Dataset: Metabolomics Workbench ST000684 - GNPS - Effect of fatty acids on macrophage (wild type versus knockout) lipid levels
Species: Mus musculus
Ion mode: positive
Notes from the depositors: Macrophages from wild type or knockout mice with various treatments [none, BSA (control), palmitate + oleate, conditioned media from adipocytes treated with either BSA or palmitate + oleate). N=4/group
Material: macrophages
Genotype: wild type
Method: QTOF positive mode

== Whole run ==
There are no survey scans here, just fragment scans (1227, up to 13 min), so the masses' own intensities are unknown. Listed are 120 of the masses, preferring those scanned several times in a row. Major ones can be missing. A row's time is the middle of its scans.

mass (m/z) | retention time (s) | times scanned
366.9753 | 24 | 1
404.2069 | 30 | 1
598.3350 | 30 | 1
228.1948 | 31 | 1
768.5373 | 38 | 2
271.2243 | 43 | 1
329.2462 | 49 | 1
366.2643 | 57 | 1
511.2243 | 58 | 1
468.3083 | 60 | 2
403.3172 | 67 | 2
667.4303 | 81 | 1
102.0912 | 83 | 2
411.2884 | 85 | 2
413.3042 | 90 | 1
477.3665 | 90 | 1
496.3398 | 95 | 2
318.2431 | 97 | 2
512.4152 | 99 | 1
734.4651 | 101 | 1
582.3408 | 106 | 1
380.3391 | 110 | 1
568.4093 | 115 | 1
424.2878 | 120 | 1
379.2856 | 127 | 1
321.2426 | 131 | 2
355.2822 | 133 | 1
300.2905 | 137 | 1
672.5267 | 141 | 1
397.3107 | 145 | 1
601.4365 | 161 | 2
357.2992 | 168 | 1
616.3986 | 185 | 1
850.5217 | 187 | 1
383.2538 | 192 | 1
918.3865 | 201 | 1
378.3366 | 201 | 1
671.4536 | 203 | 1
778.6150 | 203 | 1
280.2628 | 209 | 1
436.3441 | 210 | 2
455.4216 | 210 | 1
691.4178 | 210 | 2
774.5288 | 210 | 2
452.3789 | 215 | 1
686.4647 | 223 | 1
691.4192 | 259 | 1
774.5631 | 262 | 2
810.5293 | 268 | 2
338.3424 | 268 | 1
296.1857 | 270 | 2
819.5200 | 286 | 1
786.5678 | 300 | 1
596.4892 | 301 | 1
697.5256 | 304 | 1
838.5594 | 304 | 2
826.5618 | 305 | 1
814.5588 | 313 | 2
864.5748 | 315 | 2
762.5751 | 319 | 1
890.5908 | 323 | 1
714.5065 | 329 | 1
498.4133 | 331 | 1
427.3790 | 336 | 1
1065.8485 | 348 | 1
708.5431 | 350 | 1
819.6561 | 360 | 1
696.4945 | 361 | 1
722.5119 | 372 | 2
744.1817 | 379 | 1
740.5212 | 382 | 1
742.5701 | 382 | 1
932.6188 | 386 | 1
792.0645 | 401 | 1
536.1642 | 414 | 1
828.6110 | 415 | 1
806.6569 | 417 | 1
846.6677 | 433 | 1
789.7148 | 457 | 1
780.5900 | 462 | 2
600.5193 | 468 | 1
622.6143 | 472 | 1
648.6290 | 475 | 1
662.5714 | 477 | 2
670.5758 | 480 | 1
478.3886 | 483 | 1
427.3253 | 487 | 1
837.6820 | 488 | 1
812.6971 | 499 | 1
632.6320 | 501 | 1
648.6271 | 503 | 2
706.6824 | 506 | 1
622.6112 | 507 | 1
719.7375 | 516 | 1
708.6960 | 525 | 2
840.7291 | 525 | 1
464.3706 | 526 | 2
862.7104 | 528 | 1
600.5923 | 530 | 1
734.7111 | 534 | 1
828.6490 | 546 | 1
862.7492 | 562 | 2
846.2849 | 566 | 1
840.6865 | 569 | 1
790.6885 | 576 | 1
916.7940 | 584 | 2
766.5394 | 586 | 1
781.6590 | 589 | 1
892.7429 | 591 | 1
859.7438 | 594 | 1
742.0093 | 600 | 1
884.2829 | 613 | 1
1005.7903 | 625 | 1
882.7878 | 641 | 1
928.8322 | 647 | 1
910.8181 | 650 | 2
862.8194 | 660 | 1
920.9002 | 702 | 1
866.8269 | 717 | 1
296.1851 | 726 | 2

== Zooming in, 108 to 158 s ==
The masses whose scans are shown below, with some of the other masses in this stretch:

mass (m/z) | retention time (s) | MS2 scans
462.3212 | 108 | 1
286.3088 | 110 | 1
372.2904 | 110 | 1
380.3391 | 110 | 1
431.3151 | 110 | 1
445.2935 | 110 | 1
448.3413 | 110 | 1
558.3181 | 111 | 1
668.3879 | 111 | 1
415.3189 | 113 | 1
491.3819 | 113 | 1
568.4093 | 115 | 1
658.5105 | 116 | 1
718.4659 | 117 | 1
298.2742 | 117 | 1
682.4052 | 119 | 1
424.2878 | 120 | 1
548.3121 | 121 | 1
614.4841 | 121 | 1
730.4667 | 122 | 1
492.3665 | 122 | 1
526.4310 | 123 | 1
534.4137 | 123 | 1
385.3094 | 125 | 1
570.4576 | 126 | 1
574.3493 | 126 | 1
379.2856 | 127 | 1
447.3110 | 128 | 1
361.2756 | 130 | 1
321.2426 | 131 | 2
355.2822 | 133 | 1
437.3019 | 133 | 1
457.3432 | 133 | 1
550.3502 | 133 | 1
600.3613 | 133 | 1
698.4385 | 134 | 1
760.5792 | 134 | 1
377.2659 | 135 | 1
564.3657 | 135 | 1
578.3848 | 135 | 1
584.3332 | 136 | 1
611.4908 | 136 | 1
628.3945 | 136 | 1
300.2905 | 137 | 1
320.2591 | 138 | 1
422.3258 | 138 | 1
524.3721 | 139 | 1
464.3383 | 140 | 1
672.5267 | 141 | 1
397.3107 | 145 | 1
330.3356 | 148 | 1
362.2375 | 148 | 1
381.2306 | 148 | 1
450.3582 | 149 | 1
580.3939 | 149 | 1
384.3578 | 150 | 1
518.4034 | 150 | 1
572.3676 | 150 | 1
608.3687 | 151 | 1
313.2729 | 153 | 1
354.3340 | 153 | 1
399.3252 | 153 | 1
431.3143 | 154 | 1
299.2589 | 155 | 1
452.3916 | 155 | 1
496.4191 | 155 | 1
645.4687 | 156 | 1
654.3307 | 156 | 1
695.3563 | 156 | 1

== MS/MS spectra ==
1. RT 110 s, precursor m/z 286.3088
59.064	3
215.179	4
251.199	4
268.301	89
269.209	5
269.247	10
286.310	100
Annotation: Likely formula C18H39NO ([M+H]+, ion C18H40NO+).
Assigned peaks: m/z 268.301 C18H38N+ (H2O lost); m/z 286.310 C18H40NO+ (precursor)

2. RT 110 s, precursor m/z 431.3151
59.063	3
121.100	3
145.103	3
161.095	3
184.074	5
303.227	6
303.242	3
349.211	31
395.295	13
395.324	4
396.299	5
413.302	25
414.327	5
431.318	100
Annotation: Best ion formula, uncertain: C27H43O4+.

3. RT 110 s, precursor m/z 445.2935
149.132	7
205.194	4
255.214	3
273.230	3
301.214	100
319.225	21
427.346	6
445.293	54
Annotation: Best ion formula, uncertain: C27H41O5+. Another ion of the same compound would help confirm this.
Assigned peaks: m/z 149.132 C11H17+; m/z 301.214 C20H29O2+; m/z 319.225 C20H31O3+; m/z 445.293 C27H41O5+ (precursor)

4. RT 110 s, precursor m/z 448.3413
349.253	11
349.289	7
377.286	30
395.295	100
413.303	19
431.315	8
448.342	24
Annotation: Composition C27H46NO4+; not identified further. Likely class: Steroids and steroid derivatives.
Assigned peaks: m/z 349.253 C25H33O+; m/z 349.289 C26H37+; m/z 377.286 C27H37O+; m/z 395.295 C27H39O2+ (2 H2O + NH3 lost); m/z 413.303 C27H41O3+ (H2O + NH3 lost); m/z 431.315 C27H43O4+ (NH3 lost); m/z 448.342 C27H46NO4+ (precursor)

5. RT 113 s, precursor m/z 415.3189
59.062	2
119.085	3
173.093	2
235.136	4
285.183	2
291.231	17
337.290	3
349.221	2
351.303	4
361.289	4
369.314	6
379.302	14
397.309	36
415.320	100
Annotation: Composition C27H43O3+; not identified further. Likely class: Steroids and steroid derivatives.
Assigned peaks: m/z 119.085 C9H11+; m/z 285.183 C19H25O2+; m/z 291.231 C19H31O2+; m/z 337.290 C25H37+ (C2H6O3 lost); m/z 351.303 C26H39+ (CH2O2 + H2O lost); m/z 361.289 C27H37+ (3 H2O lost); m/z 369.314 C26H41O+ (CH2O2 lost); m/z 379.302 C27H39O+ (2 H2O lost); m/z 397.309 C27H41O2+ (H2O lost); m/z 415.320 C27H43O3+ (precursor)

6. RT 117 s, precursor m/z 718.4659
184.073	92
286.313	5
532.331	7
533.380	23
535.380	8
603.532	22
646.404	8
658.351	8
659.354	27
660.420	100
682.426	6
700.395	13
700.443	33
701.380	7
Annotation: Likely formula C37H68NO10P ([M+H]+, ion C37H69NO10P+).
Assigned peaks: m/z 184.073 C5H15NO4P+; m/z 533.380 C32H53O6+; m/z 646.404 C33H61NO9P+ (C4H8O lost); m/z 660.420 C34H63NO9P+ (C3H6O lost)

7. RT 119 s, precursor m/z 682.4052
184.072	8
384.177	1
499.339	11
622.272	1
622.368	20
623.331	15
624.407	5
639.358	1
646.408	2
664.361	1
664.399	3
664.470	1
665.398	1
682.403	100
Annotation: Best ion formula, uncertain: C34H62NNaO9P+. Another ion of the same compound would help confirm this.
Assigned peaks: m/z 623.331 C31H53NaO9P+ (C3H9N lost); m/z 639.358 C32H57NaO9P+ (C2H5N lost); m/z 664.399 C34H60NNaO8P+ (H2O lost); m/z 682.403 C34H62NNaO9P+ (precursor)

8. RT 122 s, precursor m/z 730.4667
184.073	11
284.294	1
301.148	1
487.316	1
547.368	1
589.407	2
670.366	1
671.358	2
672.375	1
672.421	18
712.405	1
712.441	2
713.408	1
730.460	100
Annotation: Tentatively the lipid PS 32:3 (C38H68NO10P, [M+H]+).
Assigned peaks: m/z 184.073 C5H15NO4P+; m/z 284.294 C18H38NO+; m/z 487.316 C26H48O6P+; m/z 672.421 C35H63NO9P+ (C3H6O lost); m/z 730.460 C38H69NO10P+ (precursor)

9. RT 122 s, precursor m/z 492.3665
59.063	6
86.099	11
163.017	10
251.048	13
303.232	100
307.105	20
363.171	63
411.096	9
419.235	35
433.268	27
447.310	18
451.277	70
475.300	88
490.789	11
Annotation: Neutral losses: C2H7N to 447.310.

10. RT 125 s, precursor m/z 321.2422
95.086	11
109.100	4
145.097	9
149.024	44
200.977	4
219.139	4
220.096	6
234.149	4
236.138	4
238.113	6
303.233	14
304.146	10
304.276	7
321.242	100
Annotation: Composition C20H33O3+; not identified further. May be an in-source fragment.

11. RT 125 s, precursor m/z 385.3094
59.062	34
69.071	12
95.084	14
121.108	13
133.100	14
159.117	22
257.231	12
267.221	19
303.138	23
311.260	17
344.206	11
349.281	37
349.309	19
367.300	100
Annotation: Best ion formula, uncertain: C26H41O2+.

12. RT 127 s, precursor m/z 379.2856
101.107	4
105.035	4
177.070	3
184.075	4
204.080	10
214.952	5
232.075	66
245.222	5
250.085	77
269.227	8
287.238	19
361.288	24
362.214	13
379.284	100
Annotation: Composition C23H39O4+; not identified further. This scan alone may not settle the call. Some main peaks are unassigned, so the spectrum may be mixed.

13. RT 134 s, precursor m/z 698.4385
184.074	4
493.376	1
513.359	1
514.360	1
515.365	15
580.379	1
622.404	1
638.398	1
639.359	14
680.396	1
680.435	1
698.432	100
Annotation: Likely formula C35H66NO9P ([M+Na]+, ion C35H66NNaO9P+). Likely class: Glycerophospholipids.
Assigned peaks: m/z 513.359 C32H49O5+; m/z 639.359 C32H57NaO9P+ (C3H9N lost); m/z 698.432 C35H66NNaO9P+ (precursor)

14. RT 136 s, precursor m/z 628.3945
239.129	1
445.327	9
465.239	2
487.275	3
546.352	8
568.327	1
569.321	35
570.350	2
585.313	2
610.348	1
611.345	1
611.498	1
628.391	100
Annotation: Probably PC 23:1, C31H60NO8P, as [M+Na]+.
Assigned peaks: m/z 445.327 C26H46NaO4+; m/z 569.321 C28H51NaO8P+ (C3H9N lost); m/z 570.350 C28H54NNaO7P+ (C3H6O lost); m/z 628.391 C31H60NNaO8P+ (precursor)

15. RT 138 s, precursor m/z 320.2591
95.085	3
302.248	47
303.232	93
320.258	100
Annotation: Composition C20H34NO2+; not identified further.
Assigned peaks: m/z 302.248 C20H32NO+ (H2O lost); m/z 303.232 C20H31O2+ (NH3 lost); m/z 320.258 C20H34NO2+ (precursor)

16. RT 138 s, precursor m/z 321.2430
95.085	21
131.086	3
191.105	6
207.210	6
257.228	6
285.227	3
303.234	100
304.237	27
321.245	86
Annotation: Composition C20H33O3+; not identified further.
Assigned peaks: m/z 95.085 C7H11+; m/z 191.105 C12H15O2+; m/z 207.210 C15H27+; m/z 257.228 C19H29+ (CH2O2 + H2O lost); m/z 303.234 C20H31O2+ (H2O lost); m/z 321.245 C20H33O3+ (precursor)

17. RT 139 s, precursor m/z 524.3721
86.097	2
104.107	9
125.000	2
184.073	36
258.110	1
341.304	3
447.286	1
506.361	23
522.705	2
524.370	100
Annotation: Fragments are those of a lysophosphatidylcholine. Mass fits LPC 18:0, C26H54NO7P, as [M+H]+.
Assigned peaks: m/z 86.097 C5H12N+; m/z 104.107 C5H14NO+; m/z 125.000 C2H6O4P+; m/z 184.073 C5H15NO4P+; m/z 341.304 C21H41O3+; m/z 506.361 C26H53NO6P+ (H2O lost); m/z 524.370 C26H55NO7P+ (precursor)

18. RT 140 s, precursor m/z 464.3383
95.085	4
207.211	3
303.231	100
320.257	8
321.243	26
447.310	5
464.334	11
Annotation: Composition C27H46NO5+; not identified further.
Structure candidates for C27H42O5 [M+NH4]+, most likely first: CC(C)CCCC(C)C1CCC2C(=CC(=O)OC3(C)CCC(O)CC3=O)C(=O)CCC21C, p=0.18; not listed, p=0.82
Assigned peaks: m/z 95.085 C7H11+; m/z 303.231 C20H31O2+; m/z 320.257 C20H34NO2+; m/z 321.243 C20H33O3+; m/z 447.310 C27H43O5+ (NH3 lost); m/z 464.334 C27H46NO5+ (precursor)

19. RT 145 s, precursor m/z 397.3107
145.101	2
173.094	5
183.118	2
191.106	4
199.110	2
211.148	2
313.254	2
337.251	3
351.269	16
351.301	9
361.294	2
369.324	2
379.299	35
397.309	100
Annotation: Composition C27H41O2+; not identified further.
Assigned peaks: m/z 145.101 C11H13+; m/z 183.118 C14H15+; m/z 191.106 C12H15O2+; m/z 199.110 C14H15O+; m/z 211.148 C16H19+; m/z 313.254 C22H33O+ (C5H8O lost); m/z 337.251 C24H33O+ (C3H8O lost); m/z 351.269 C25H35O+ (C2H6O lost); m/z 379.299 C27H39O+ (H2O lost); m/z 397.309 C27H41O2+ (precursor)

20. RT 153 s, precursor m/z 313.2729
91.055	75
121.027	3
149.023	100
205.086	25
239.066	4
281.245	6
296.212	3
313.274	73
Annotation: Composition C19H37O3+; not identified further. This scan alone may not settle the call.

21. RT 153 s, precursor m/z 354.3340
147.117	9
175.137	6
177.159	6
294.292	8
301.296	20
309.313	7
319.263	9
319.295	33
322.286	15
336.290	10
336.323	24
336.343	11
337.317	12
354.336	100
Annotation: Composition C22H44NO2+; not identified further. This scan alone may not settle the call.

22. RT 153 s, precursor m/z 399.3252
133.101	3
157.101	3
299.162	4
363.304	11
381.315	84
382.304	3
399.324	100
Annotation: Composition C27H43O2+; not identified further. Likely class: Steroids and steroid derivatives.
Structure candidates for C27H42O2 [M+H]+, most likely first: CC(C)CCCC(C)C1CCC2C3=CC=C4CC(O)C5OC5C4(C)C3CCC21C, p=0.07; C=C1C(=CC=C2CCCC3(C)C2CCC3C(C)CCCC(C)C)CC2(O)CC1O2, p=0.04; CC(C)CCCC(C)C1CC=C2C3=C(CCC21C)C1(C)CCC(O)CC1CC3=O, p=0.03; not listed, p=0.86
Assigned peaks: m/z 363.304 C27H39+ (2 H2O lost); m/z 381.315 C27H41O+ (H2O lost); m/z 399.324 C27H43O2+ (precursor)

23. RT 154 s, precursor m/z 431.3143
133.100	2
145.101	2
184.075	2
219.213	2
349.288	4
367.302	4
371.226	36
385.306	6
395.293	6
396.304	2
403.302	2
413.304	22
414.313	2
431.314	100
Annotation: Composition C27H43O4+; not identified further.

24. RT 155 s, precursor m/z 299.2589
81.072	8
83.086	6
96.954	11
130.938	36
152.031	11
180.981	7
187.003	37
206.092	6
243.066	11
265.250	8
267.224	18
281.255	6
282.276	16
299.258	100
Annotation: Best ion formula, uncertain: C18H35O3+. This scan alone may not settle the call.

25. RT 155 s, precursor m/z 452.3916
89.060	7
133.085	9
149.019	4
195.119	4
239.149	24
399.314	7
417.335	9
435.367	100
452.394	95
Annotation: Tentatively CCCCCCCCCCCCCCOCCOCCOCCOCCOCCO or a related isomer (C24H50O6, [M+NH4]+).
Assigned peaks: m/z 239.149 C10H23O6+; m/z 435.367 C24H51O6+ (NH3 lost); m/z 452.394 C24H54NO6+ (precursor)

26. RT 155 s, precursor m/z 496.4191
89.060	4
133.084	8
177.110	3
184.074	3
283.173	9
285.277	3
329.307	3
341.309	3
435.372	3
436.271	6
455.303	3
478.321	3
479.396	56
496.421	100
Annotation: Tentatively 3,6,9,12,15,18-Hexaoxadotriacontan-1-ol, CCCCCCCCCCCCCCOCCOCCOCCOCCOCCOCCO or a related isomer (C26H54O7, [M+NH4]+). Likely class: Organooxygen compounds. This scan alone may not settle the call.
Assigned peaks: m/z 283.173 C12H27O7+; m/z 479.396 C26H55O7+ (NH3 lost); m/z 496.421 C26H58NO7+ (precursor)

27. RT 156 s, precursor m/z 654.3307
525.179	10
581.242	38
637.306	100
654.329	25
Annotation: Tentatively CC(C)(C)c1ccc(OP2(=O)OCC3(CO2)COP(=O)(Oc2ccc(C(C)(C)C)cc2C(C)(C)C)OC3)c(C(C)(C)C)c1 (C33H50O8P2, [M+NH4]+).
Structure candidates for C33H50O8P2 [M+NH4]+, most likely first: CC(C)(C)c1ccc(OP2(=O)OCC3(CO2)COP(=O)(Oc2ccc(C(C)(C)C)cc2C(C)(C)C)OC3)c(C(C)(C)C)c1, p=0.63; not listed, p=0.37
Assigned peaks: m/z 525.179 C25H35O8P2+; m/z 581.242 C29H43O8P2+ (C4H11N lost); m/z 637.306 C33H51O8P2+ (NH3 lost); m/z 654.329 C33H54NO8P2+ (precursor)

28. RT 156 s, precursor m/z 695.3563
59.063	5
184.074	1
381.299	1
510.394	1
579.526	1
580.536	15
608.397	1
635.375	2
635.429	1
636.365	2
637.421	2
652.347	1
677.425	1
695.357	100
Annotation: Best ion formula, uncertain: C35H57N2O8P2+. Another ion of the same compound would help confirm this.

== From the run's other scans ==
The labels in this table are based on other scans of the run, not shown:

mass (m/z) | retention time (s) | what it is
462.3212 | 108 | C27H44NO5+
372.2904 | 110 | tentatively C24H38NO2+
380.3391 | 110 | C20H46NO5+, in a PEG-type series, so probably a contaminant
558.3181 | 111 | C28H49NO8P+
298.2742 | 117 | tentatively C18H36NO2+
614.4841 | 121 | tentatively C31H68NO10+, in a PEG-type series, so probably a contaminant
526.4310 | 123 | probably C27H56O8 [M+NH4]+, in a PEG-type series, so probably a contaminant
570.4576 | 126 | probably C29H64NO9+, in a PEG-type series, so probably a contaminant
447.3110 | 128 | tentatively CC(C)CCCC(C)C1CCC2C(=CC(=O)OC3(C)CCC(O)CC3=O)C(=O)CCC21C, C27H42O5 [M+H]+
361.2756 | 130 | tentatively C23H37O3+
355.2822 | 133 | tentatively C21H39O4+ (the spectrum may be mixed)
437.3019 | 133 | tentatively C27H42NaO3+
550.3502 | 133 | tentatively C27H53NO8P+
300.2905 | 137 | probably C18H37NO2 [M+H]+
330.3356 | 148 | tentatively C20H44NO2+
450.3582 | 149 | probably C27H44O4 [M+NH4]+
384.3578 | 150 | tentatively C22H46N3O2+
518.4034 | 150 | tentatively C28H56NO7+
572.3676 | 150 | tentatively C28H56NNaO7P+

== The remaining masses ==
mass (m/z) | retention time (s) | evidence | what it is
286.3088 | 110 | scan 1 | probably C18H39NO [M+H]+
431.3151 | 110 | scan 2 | tentatively C27H43O4+
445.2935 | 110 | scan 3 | tentatively C27H41O5+
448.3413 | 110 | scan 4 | C27H46NO4+
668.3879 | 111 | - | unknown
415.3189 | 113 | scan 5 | C27H43O3+
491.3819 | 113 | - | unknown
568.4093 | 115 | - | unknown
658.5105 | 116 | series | likely an ethoxylated polymer, in a series 44.026 Da apart in neutral mass
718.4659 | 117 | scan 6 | probably C37H68NO10P [M+H]+
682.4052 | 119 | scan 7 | tentatively C34H62NNaO9P+
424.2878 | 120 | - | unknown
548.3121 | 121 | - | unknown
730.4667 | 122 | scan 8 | tentatively PS 32:3, C38H68NO10P [M+H]+
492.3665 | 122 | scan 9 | unknown
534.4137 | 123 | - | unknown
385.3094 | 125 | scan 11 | tentatively C26H41O2+
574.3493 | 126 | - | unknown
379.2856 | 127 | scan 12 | probably C23H39O4+ (the spectrum may be mixed)
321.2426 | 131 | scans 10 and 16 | probably C20H33O3+
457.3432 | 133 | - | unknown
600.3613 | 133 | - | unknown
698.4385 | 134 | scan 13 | probably C35H66NO9P [M+Na]+
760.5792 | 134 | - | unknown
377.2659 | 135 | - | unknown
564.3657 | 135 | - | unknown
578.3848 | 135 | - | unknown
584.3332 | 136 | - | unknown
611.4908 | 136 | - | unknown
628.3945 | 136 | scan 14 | likely PC 23:1, C31H60NO8P [M+Na]+
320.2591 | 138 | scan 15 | C20H34NO2+
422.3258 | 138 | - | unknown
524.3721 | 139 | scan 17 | LPC 18:0, C26H54NO7P [M+H]+
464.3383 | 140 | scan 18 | C27H46NO5+
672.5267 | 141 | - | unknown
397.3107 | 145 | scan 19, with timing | probably [M+H-2H2O]+ of the molecule that gives 450.3582 (C27H44O4)
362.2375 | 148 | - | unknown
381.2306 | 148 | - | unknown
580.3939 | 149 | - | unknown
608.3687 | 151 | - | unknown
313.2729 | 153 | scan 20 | probably C19H37O3+
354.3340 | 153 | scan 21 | probably C22H44NO2+
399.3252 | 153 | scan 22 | C27H43O2+
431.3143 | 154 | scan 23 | probably C27H43O4+
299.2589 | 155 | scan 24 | tentatively C18H35O3+
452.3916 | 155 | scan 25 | tentatively CCCCCCCCCCCCCCOCCOCCOCCOCCOCCO or an isomer, C24H50O6 [M+NH4]+, usually a lab contaminant
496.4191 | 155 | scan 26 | tentatively 3,6,9,12,15,18-Hexaoxadotriacontan-1-ol or an isomer, C26H54O7 [M+NH4]+, usually a lab contaminant
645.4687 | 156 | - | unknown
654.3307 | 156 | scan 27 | tentatively CC(C)(C)c1ccc(OP2(=O)OCC3(CO2)COP(=O)(Oc2ccc(C(C)(C)C)cc2C(C)(C)C)OC3)c(C(C)(C)C)c1, C33H50O8P2 [M+NH4]+, usually a lab contaminant
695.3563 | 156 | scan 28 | tentatively C35H57N2O8P2+

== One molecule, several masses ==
- At 149 s, 2 masses probably come from one molecule, C27H44O4: 450.3582 [M+NH4]+ and 397.3107 [M+H-2H2O]+.